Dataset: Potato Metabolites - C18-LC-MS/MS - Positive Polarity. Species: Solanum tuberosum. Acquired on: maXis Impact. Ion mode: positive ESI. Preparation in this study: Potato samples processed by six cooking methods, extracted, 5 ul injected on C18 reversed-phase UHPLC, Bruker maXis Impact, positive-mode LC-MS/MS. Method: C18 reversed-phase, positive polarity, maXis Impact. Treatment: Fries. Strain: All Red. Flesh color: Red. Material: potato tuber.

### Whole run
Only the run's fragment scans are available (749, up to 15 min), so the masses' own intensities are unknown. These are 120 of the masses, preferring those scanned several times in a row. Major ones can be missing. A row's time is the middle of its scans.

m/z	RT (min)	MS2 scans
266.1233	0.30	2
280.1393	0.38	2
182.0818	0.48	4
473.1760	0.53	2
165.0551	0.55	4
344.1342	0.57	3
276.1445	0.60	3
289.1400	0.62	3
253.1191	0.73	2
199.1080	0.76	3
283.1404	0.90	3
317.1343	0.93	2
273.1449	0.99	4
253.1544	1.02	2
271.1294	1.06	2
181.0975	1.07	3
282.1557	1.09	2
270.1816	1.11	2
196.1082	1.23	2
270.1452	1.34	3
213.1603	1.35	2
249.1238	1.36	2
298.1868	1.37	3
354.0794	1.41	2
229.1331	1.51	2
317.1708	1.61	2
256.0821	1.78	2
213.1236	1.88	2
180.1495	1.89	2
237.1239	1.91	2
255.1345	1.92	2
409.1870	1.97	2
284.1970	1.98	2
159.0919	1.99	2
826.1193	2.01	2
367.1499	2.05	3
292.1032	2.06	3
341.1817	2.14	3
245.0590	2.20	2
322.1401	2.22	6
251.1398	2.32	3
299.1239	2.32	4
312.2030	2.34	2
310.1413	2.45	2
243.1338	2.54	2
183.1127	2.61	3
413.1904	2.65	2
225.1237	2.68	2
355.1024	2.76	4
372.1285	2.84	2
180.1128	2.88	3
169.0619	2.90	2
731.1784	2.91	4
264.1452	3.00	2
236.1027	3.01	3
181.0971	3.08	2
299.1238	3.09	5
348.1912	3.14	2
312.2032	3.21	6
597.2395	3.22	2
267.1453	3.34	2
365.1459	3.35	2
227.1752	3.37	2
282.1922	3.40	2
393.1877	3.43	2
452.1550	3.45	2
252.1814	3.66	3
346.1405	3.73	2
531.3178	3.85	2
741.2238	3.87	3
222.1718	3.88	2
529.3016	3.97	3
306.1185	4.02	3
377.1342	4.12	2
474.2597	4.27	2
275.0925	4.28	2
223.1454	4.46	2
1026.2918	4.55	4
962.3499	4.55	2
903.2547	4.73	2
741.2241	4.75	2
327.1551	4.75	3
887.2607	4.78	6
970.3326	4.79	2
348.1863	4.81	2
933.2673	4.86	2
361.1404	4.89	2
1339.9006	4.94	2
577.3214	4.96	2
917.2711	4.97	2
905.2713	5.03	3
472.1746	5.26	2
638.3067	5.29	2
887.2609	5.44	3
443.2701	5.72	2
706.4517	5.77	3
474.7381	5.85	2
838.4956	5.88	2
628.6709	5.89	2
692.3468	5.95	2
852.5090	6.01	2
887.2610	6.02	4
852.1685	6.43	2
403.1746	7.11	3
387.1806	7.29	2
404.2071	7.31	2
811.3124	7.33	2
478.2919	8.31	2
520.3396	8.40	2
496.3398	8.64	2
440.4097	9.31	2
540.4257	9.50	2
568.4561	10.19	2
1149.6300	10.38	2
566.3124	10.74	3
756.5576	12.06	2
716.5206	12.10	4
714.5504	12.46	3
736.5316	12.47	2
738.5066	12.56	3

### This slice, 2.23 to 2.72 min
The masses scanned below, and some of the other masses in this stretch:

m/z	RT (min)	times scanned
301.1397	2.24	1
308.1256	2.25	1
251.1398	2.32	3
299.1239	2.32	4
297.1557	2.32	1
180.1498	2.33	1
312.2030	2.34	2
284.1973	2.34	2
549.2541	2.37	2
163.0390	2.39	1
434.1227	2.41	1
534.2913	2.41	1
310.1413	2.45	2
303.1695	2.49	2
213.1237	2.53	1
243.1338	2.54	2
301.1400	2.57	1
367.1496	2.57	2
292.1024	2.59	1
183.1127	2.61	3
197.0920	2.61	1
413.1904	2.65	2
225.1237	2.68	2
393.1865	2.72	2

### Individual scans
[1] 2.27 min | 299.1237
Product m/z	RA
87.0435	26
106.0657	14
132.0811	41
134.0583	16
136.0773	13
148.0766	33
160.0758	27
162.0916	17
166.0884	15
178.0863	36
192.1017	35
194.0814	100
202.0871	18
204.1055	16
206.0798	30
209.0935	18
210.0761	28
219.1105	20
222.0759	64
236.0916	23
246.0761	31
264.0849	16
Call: Ion formula probably C13H19N2O6+. Estimated probability 0.81.
Annotated peaks:
- m/z 87.0435 C4H7O2+
- m/z 106.0657 C7H8N+
- m/z 132.0811 C9H10N+
- m/z 148.0766 C9H10NO+
- m/z 160.0758 C10H10NO+
- m/z 162.0916 C10H12NO+
- m/z 178.0863 C10H12NO2+
- m/z 192.1017 C11H14NO2+
- m/z 194.0814 C10H12NO3+
- m/z 202.0871 C12H12NO2+
- m/z 206.0798 C11H12NO3+ (loss of C2H7NO3)
- m/z 209.0935 C10H13N2O3+ (loss of C3H6O3)
- m/z 210.0761 C10H12NO4+ (loss of C3H7NO2)
- m/z 222.0759 C11H12NO4+ (loss of C2H7NO2)
- m/z 236.0916 C12H14NO4+ (loss of CH5NO2)
- m/z 246.0761 C13H12NO4+ (loss of 2 H2O + NH3)
- m/z 264.0849 C13H14NO5+ (loss of H2O + NH3)

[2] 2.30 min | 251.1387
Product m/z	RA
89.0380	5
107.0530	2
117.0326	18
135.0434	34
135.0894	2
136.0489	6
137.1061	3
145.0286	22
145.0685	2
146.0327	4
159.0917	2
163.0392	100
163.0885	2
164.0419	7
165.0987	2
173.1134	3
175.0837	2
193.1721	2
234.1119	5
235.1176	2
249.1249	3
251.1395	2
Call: Likely Caffeoyl putrescin, NCCCCNC(=O)C=Cc1ccc(O)c(O)c1 (C13H18N2O3, [M+H]+). Estimated probability 0.86. Class: Cinnamic acids and derivatives.
Ranked candidates for C13H18N2O3 [M+H]+:
- Caffeoyl putrescin, NCCCCNC(=O)C=Cc1ccc(O)c(O)c1 0.86
- other 0.14
Annotated peaks:
- m/z 89.0380 C7H5+
- m/z 117.0326 C8H5O+
- m/z 135.0434 C8H7O2+ (*C=Cc1ccc(O)c(O)c1)
- m/z 163.0392 C9H7O3+ caffeoyl acylium
- m/z 234.1119 C13H16NO3+ (loss of NH3)
- m/z 251.1395 C13H19N2O3+ precursor

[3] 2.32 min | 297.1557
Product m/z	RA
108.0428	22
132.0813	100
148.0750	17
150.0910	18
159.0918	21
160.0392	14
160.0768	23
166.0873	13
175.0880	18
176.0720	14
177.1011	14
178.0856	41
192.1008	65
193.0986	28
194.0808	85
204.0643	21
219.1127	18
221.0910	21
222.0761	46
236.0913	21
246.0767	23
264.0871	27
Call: Small ions: 132.0813 C9H10N+. Ranked ion formulas (unconfirmed): C13H21N4O4+ 0.15.

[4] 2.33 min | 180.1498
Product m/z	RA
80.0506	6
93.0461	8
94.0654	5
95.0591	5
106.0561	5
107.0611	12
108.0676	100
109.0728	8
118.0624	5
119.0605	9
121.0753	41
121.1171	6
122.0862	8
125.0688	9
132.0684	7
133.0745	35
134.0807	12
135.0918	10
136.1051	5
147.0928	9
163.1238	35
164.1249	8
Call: Likely formula C10H17N3 ([M+H]+, ion C10H18N3+). Estimated probability 0.84.
Annotated peaks:
- m/z 80.0506 C5H6N+
- m/z 94.0654 C6H8N+ (loss of C4H10N2)
- m/z 107.0611 C6H7N2+ (loss of C4H11N)
- m/z 108.0676 C6H8N2+•
- m/z 121.0753 C7H9N2+ (loss of C3H9N)
- m/z 135.0918 C8H11N2+ (loss of C2H7N)
- m/z 163.1238 C10H15N2+ (loss of NH3)

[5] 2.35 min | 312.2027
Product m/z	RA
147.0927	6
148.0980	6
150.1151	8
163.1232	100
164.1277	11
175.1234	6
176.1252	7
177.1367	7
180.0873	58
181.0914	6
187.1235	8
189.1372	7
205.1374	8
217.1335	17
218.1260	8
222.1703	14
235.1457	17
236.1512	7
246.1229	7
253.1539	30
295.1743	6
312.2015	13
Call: Level 4: C14H25N5O3 | [M+H]+.
Annotated peaks:
- m/z 147.0927 C9H11N2+
- m/z 148.0980 C6H14NO3+
- m/z 163.1232 C10H15N2+
- m/z 175.1234 C11H15N2+
- m/z 180.0873 C7H10N5O+
- m/z 187.1235 C12H15N2+
- m/z 189.1372 C12H17N2+
- m/z 217.1335 C13H17N2O+
- m/z 218.1260 C7H16N5O3+ (loss of C7H10)
- m/z 222.1703 C11H20N5+ (loss of C3H6O3)
- m/z 235.1457 C13H19N2O2+ (loss of CH7N3O)
- m/z 253.1539 C13H21N2O3+ (loss of CH5N3)
- m/z 295.1743 C14H23N4O3+ (loss of NH3)
- m/z 312.2015 C14H26N5O3+ precursor

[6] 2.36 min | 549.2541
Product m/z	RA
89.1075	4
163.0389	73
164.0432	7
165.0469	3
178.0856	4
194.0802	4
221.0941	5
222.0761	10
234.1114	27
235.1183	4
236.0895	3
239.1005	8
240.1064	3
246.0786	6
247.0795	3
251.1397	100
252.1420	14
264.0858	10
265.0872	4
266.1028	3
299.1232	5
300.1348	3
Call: Likely formula C26H36N4O9 ([M+H]+, ion C26H37N4O9+). Estimated probability 0.91.
Annotated peaks:
- m/z 163.0389 C9H7O3+
- m/z 194.0802 C10H12NO3+
- m/z 222.0761 C11H12NO4+
- m/z 234.1114 C13H16NO3+
- m/z 251.1397 C13H19N2O3+
- m/z 264.0858 C13H14NO5+
- m/z 299.1232 C13H19N2O6+

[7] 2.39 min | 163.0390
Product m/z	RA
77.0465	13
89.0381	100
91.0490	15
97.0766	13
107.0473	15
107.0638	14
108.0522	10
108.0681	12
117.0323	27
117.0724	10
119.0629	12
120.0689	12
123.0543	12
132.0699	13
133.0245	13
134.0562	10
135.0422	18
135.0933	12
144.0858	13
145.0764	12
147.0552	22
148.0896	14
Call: Ion formula C9H7O3+; adduct and structure open. Some main peaks are unassigned, so the spectrum may be mixed.

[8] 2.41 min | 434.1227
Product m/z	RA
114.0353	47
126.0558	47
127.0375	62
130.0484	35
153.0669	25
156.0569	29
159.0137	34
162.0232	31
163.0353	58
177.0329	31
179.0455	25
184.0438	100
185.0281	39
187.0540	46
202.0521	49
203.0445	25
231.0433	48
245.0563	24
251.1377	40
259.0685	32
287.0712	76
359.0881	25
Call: Likely formula C16H23N3O9S ([M+H]+, ion C16H24N3O9S+). Estimated probability 0.70.
Annotated peaks:
- m/z 126.0558 C6H8NO2+
- m/z 127.0375 C4H5N3O2+•
- m/z 153.0669 C7H9N2O2+
- m/z 156.0569 C11H8O+•
- m/z 163.0353 C4H7N2O5+
- m/z 179.0455 C8H7N2O3+
- m/z 202.0521 C8H12NO3S+
- m/z 203.0445 C10H7N2O3+
- m/z 231.0433 C8H11N2O4S+
- m/z 251.1377 C13H19N2O3+
- m/z 259.0685 C10H13NO7+•
- m/z 287.0712 C11H15N2O5S+
- m/z 359.0881 C14H19N2O7S+ (loss of C2H5NO2)

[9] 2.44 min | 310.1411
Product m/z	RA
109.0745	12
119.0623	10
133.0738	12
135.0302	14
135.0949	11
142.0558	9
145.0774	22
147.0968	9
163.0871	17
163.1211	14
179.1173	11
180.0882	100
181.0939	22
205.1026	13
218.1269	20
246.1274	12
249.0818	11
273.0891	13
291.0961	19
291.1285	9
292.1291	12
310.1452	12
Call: Neutral losses: H2O to 292.1291.

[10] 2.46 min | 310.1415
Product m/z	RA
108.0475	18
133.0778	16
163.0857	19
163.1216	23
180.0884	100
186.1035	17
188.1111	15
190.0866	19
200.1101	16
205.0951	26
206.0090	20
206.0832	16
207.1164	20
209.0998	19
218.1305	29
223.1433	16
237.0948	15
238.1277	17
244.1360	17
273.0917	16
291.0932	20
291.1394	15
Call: No confident match or formula.

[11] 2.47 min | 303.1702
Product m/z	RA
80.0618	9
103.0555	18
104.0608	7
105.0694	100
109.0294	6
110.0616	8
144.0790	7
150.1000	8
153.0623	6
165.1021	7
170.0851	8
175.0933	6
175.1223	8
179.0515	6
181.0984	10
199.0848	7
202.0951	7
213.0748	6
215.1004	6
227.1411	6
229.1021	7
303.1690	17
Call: Likely formula C17H22N2O3 ([M+H]+, ion C17H23N2O3+). Estimated probability 0.83.
Annotated peaks:
- m/z 105.0694 C8H9+
- m/z 109.0294 C6H5O2+
- m/z 165.1021 C9H13N2O+
- m/z 175.1223 C11H15N2+
- m/z 181.0984 C9H13N2O2+
- m/z 303.1690 C17H23N2O3+ precursor

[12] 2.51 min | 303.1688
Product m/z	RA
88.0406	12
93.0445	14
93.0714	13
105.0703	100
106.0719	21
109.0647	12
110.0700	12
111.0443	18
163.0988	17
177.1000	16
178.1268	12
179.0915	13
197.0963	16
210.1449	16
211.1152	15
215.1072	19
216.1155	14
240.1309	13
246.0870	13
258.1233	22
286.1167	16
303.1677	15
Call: Likely formula C17H22N2O3 ([M+H]+, ion C17H23N2O3+). A better scan would help confirm this. Estimated probability 0.78.
Annotated peaks:
- m/z 93.0445 C5H5N2+
- m/z 105.0703 C8H9+
- m/z 109.0647 C7H9O+
- m/z 111.0443 C6H7O2+
- m/z 163.0988 C10H13NO+•
- m/z 197.0963 C14H13O+
- m/z 215.1072 C14H15O2+ (loss of C3H8N2O)
- m/z 216.1155 C14H16O2+•
- m/z 258.1233 C16H18O3+•
- m/z 303.1677 C17H23N2O3+ precursor

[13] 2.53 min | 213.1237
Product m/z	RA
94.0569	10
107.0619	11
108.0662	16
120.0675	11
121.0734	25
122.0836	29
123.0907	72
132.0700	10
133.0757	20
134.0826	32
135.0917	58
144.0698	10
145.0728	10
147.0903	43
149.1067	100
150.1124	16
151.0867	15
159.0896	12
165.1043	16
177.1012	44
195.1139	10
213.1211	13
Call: Likely formula C10H16N2O3 ([M+H]+, ion C10H17N2O3+). Estimated probability 0.96. Class: Diazines.
Ranked candidates for C10H16N2O3 [M+H]+:
- 4-(5,6-dimethylpyrazin-2-yl)butane-1,2,3-triol, Cc1ncc(CC(O)C(O)CO)nc1C 0.13
- Cc1cnc(C)c(CC(O)C(O)CO)n1 (in silico) 0.06
- Cc1cnc(CC(O)C(O)CO)c(C)n1 (in silico) 0.03
- other 0.78
Annotated peaks:
- m/z 108.0662 C3H10NO3+
- m/z 120.0675 C7H8N2+•
- m/z 122.0836 C7H10N2+•
- m/z 123.0907 C7H11N2+ (loss of C3H6O3)
- m/z 133.0757 C8H9N2+
- m/z 134.0826 C8H10N2+•
- m/z 135.0917 C8H11N2+ (loss of C2H6O3)
- m/z 149.1067 C9H13N2+ (loss of CH2O2 + H2O)
- m/z 151.0867 C8H11N2O+ (loss of C2H6O2)
- m/z 177.1012 C10H13N2O+ (loss of 2 H2O)
- m/z 195.1139 C10H15N2O2+ (loss of H2O)
- m/z 213.1211 C10H17N2O3+ precursor

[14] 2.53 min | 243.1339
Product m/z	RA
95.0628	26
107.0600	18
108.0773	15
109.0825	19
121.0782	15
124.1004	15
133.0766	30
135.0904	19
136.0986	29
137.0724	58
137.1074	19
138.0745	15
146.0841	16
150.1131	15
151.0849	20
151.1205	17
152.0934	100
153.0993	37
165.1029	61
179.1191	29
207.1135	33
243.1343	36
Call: Ion formula probably C11H19N2O4+. A better scan would help confirm this. Estimated probability 0.79.
Annotated peaks:
- m/z 107.0600 C6H7N2+
- m/z 133.0766 C8H9N2+
- m/z 135.0904 C8H11N2+
- m/z 136.0986 C8H12N2+•
- m/z 137.1074 C8H13N2+
- m/z 146.0841 C9H10N2+•
- m/z 150.1131 C6H16NO3+ (loss of C5H3NO)
- m/z 152.0934 C8H12N2O+•
- m/z 165.1029 C9H13N2O+ (loss of C2H6O3)
- m/z 179.1191 C10H15N2O+ (loss of CH2O2 + H2O)
- m/z 207.1135 C11H15N2O2+ (loss of 2 H2O)
- m/z 243.1343 C11H19N2O4+ precursor

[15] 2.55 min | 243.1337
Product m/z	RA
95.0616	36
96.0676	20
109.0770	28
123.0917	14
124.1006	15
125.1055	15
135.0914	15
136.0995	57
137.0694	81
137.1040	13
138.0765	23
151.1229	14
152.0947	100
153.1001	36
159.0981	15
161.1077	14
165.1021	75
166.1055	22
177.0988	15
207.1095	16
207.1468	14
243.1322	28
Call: Likely formula C11H18N2O4 ([M+H]+, ion C11H19N2O4+). Estimated probability 0.94.
Annotated peaks:
- m/z 95.0616 C5H7N2+
- m/z 109.0770 C6H9N2+
- m/z 123.0917 C7H11N2+
- m/z 135.0914 C8H11N2+
- m/z 136.0995 C8H12N2+•
- m/z 138.0765 C4H12NO4+
- m/z 151.1229 C9H15N2+ (loss of C2H4O4)
- m/z 152.0947 C8H12N2O+•
- m/z 161.1077 C10H13N2+
- m/z 165.1021 C9H13N2O+ (loss of C2H6O3)
- m/z 243.1322 C11H19N2O4+ precursor

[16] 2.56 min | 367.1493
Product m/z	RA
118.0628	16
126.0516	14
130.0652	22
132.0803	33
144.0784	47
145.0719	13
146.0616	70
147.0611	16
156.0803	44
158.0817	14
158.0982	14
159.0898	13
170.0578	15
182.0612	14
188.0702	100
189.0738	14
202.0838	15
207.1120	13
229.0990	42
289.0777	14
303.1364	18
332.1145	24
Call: Tentatively 1-beta-D-Glucopyranosyl-L-tryptophan, NC(Cc1cn(C2OC(CO)C(O)C(O)C2O)c2ccccc12)C(=O)O or a related isomer (C17H22N2O7, [M+H]+). Estimated probability 0.54.
Ranked candidates for C17H22N2O7 [M+H]+:
- 1-beta-D-Glucopyranosyl-L-tryptophan, NC(Cc1cn(C2OC(CO)C(O)C(O)C2O)c2ccccc12)C(=O)O 0.27
- N-(1-Deoxy-1-fructosyl)tryptophan, O=C(O)C(Cc1c[nH]c2ccccc12)NCC1(O)OC(CO)C(O)C1O 0.07
- O=CC(NC(Cc1c[nH]c2ccccc12)C(=O)O)C(O)C(O)C(O)CO (in silico) 0.03
- O=C(O)C(Cc1c[nH]c2ccccc12)NC1OC(CO)C(O)C(O)C1O 0.03
- other 0.60
Annotated peaks:
- m/z 130.0652 C9H8N+
- m/z 132.0803 C9H10N+
- m/z 156.0803 C11H10N+
- m/z 158.0817 C7H12NO3+
- m/z 170.0578 C8H10O4+•
- m/z 182.0612 C12H8NO+
- m/z 188.0702 C11H10NO2+
- m/z 207.1120 C11H15N2O2+
- m/z 332.1145 C17H18NO6+ (loss of H2O + NH3)

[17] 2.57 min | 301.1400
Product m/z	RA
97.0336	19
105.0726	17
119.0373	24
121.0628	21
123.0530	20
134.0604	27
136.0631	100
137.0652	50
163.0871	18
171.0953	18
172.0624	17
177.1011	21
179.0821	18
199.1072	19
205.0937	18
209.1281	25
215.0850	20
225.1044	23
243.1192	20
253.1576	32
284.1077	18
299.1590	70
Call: Ion formula C13H21N2O6+; adduct and structure open. A better scan would help confirm this. Estimated probability 0.91.
Annotated peaks:
- m/z 119.0373 C7H5NO+•
- m/z 134.0604 C8H8NO+
- m/z 136.0631 C7H8N2O+•
- m/z 163.0871 C9H11N2O+
- m/z 172.0624 C10H8N2O+•
- m/z 177.1011 C10H13N2O+
- m/z 179.0821 C9H11N2O2+
- m/z 199.1072 C9H15N2O3+
- m/z 209.1281 C11H17N2O2+ (loss of C2H4O4)

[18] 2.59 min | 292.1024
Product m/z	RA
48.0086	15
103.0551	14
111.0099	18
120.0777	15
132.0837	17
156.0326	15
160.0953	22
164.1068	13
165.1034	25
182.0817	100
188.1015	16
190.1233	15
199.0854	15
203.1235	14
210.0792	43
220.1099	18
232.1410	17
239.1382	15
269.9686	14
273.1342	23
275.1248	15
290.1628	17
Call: Ion formula C11H18NO8+; adduct and structure open. A better scan would help confirm this. Some main peaks are unassigned, so the spectrum may be mixed.

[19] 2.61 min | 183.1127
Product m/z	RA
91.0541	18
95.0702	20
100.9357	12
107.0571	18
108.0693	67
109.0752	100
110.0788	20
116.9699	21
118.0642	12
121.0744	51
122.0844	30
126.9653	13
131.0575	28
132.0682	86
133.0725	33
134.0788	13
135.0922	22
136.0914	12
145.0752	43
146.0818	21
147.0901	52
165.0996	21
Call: Ion formula C9H15N2O2+; adduct and structure open. A better scan would help confirm this.

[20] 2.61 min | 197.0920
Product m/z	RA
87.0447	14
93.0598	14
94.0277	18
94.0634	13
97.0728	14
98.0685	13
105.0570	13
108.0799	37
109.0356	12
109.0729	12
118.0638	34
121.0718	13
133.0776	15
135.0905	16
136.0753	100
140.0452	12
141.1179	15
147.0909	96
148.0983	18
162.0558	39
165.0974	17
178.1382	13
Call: Likely formula C9H12N2O3 ([M+H]+, ion C9H13N2O3+).

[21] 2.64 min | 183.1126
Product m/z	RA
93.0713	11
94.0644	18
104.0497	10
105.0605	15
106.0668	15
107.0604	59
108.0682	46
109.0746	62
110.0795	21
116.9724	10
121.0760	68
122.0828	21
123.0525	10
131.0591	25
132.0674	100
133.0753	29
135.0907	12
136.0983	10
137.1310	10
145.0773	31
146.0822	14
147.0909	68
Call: Likely formula C9H14N2O2 ([M+H]+, ion C9H15N2O2+). Estimated probability 0.93. Class: Diazines.
Annotated peaks:
- m/z 94.0644 C6H8N+ (loss of C3H7NO2)
- m/z 104.0497 C7H6N+
- m/z 107.0604 C6H7N2+ (loss of C3H8O2)
- m/z 108.0682 C6H8N2+•
- m/z 121.0760 C7H9N2+ (loss of C2H6O2)
- m/z 122.0828 C7H10N2+•
- m/z 131.0591 C8H7N2+
- m/z 132.0674 C8H8N2+•
- m/z 133.0753 C8H9N2+
- m/z 135.0907 C8H11N2+ (loss of CH4O2)
- m/z 136.0983 C8H12N2+•
- m/z 147.0909 C9H11N2+ (loss of 2 H2O)

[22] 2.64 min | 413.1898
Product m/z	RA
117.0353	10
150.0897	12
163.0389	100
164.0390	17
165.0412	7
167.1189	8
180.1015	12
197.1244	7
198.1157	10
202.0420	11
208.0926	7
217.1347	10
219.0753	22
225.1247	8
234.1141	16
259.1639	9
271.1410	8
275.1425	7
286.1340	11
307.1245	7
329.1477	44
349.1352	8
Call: Likely formula C19H28N2O8 ([M+H]+, ion C19H29N2O8+). Estimated probability 0.90. Class: Cinnamic acids and derivatives. A better scan would help confirm this.
Ranked candidates for C19H28N2O8 [M+H]+:
- O=C(C=Cc1ccc(O)c(O)c1)NCCCCNCC(=O)C(O)C(O)C(O)CO (in silico) 0.15
- other 0.85
Annotated peaks:
- m/z 163.0389 C9H7O3+
- m/z 167.1189 C9H15N2O+
- m/z 180.1015 C10H14NO2+
- m/z 217.1347 C13H17N2O+
- m/z 219.0753 C11H11N2O3+
- m/z 225.1247 C11H17N2O3+
- m/z 234.1141 C13H16NO3+
- m/z 259.1639 C12H23N2O4+
- m/z 329.1477 C18H21N2O4+

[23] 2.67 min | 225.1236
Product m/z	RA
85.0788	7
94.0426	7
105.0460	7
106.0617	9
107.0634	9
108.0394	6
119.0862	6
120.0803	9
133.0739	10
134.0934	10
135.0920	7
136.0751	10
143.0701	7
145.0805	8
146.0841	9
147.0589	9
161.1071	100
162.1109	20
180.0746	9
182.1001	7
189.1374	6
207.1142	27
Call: Likely formula C11H16N2O3 ([M+H]+, ion C11H17N2O3+). Estimated probability 0.88.
Annotated peaks:
- m/z 119.0862 C9H11+
- m/z 120.0803 C8H10N+
- m/z 135.0920 C8H11N2+ (loss of C3H6O3)
- m/z 136.0751 C8H10NO+ (loss of C3H7NO2)
- m/z 143.0701 C7H11O3+ (loss of C4H6N2)
- m/z 161.1071 C10H13N2+ (loss of CH2O2 + H2O)
- m/z 207.1142 C11H15N2O2+ (loss of H2O)

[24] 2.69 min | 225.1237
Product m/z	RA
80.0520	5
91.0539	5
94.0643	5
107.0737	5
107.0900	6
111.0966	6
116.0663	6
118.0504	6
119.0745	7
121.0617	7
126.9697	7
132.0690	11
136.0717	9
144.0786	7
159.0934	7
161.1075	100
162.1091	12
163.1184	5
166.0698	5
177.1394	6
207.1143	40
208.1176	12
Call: Likely formula C11H16N2O3 ([M+H]+, ion C11H17N2O3+). Estimated probability 0.87.
Annotated peaks:
- m/z 91.0539 C7H7+
- m/z 94.0643 C6H8N+
- m/z 118.0504 C4H8NO3+
- m/z 121.0617 C3H9N2O3+
- m/z 132.0690 C8H8N2+•
- m/z 161.1075 C10H13N2+ (loss of CH2O2 + H2O)
- m/z 207.1143 C11H15N2O2+ (loss of H2O)

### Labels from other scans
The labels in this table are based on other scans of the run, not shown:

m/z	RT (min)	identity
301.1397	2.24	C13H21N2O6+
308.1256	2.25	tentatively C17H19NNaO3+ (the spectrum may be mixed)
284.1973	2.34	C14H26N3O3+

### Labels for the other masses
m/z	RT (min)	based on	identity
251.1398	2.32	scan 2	likely Caffeoyl putrescin, C13H18N2O3 [M+H]+
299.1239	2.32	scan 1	tentatively C13H19N2O6+
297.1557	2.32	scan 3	not assigned
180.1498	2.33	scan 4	probably C10H17N3 [M+H]+
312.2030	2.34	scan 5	probably C14H25N5O3 [M+H]+
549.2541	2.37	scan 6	probably C26H36N4O9 [M+H]+
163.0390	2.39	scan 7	probably C9H7O3+ (the spectrum may be mixed)
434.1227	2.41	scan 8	probably C16H23N3O9S [M+H]+
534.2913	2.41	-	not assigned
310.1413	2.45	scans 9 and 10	not assigned
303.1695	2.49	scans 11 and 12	probably C17H22N2O3 [M+H]+
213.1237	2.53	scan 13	probably C10H16N2O3 [M+H]+
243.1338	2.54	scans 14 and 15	probably C11H18N2O4 [M+H]+
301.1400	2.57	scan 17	probably C13H21N2O6+
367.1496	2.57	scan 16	tentatively 1-beta-D-Glucopyranosyl-L-tryptophan or an isomer, C17H22N2O7 [M+H]+
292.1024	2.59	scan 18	probably C11H18NO8+ (the spectrum may be mixed)
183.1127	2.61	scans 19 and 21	probably C9H14N2O2 [M+H]+
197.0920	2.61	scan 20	probably C9H12N2O3 [M+H]+
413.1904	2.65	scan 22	probably C19H28N2O8 [M+H]+
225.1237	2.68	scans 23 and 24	probably C11H16N2O3 [M+H]+
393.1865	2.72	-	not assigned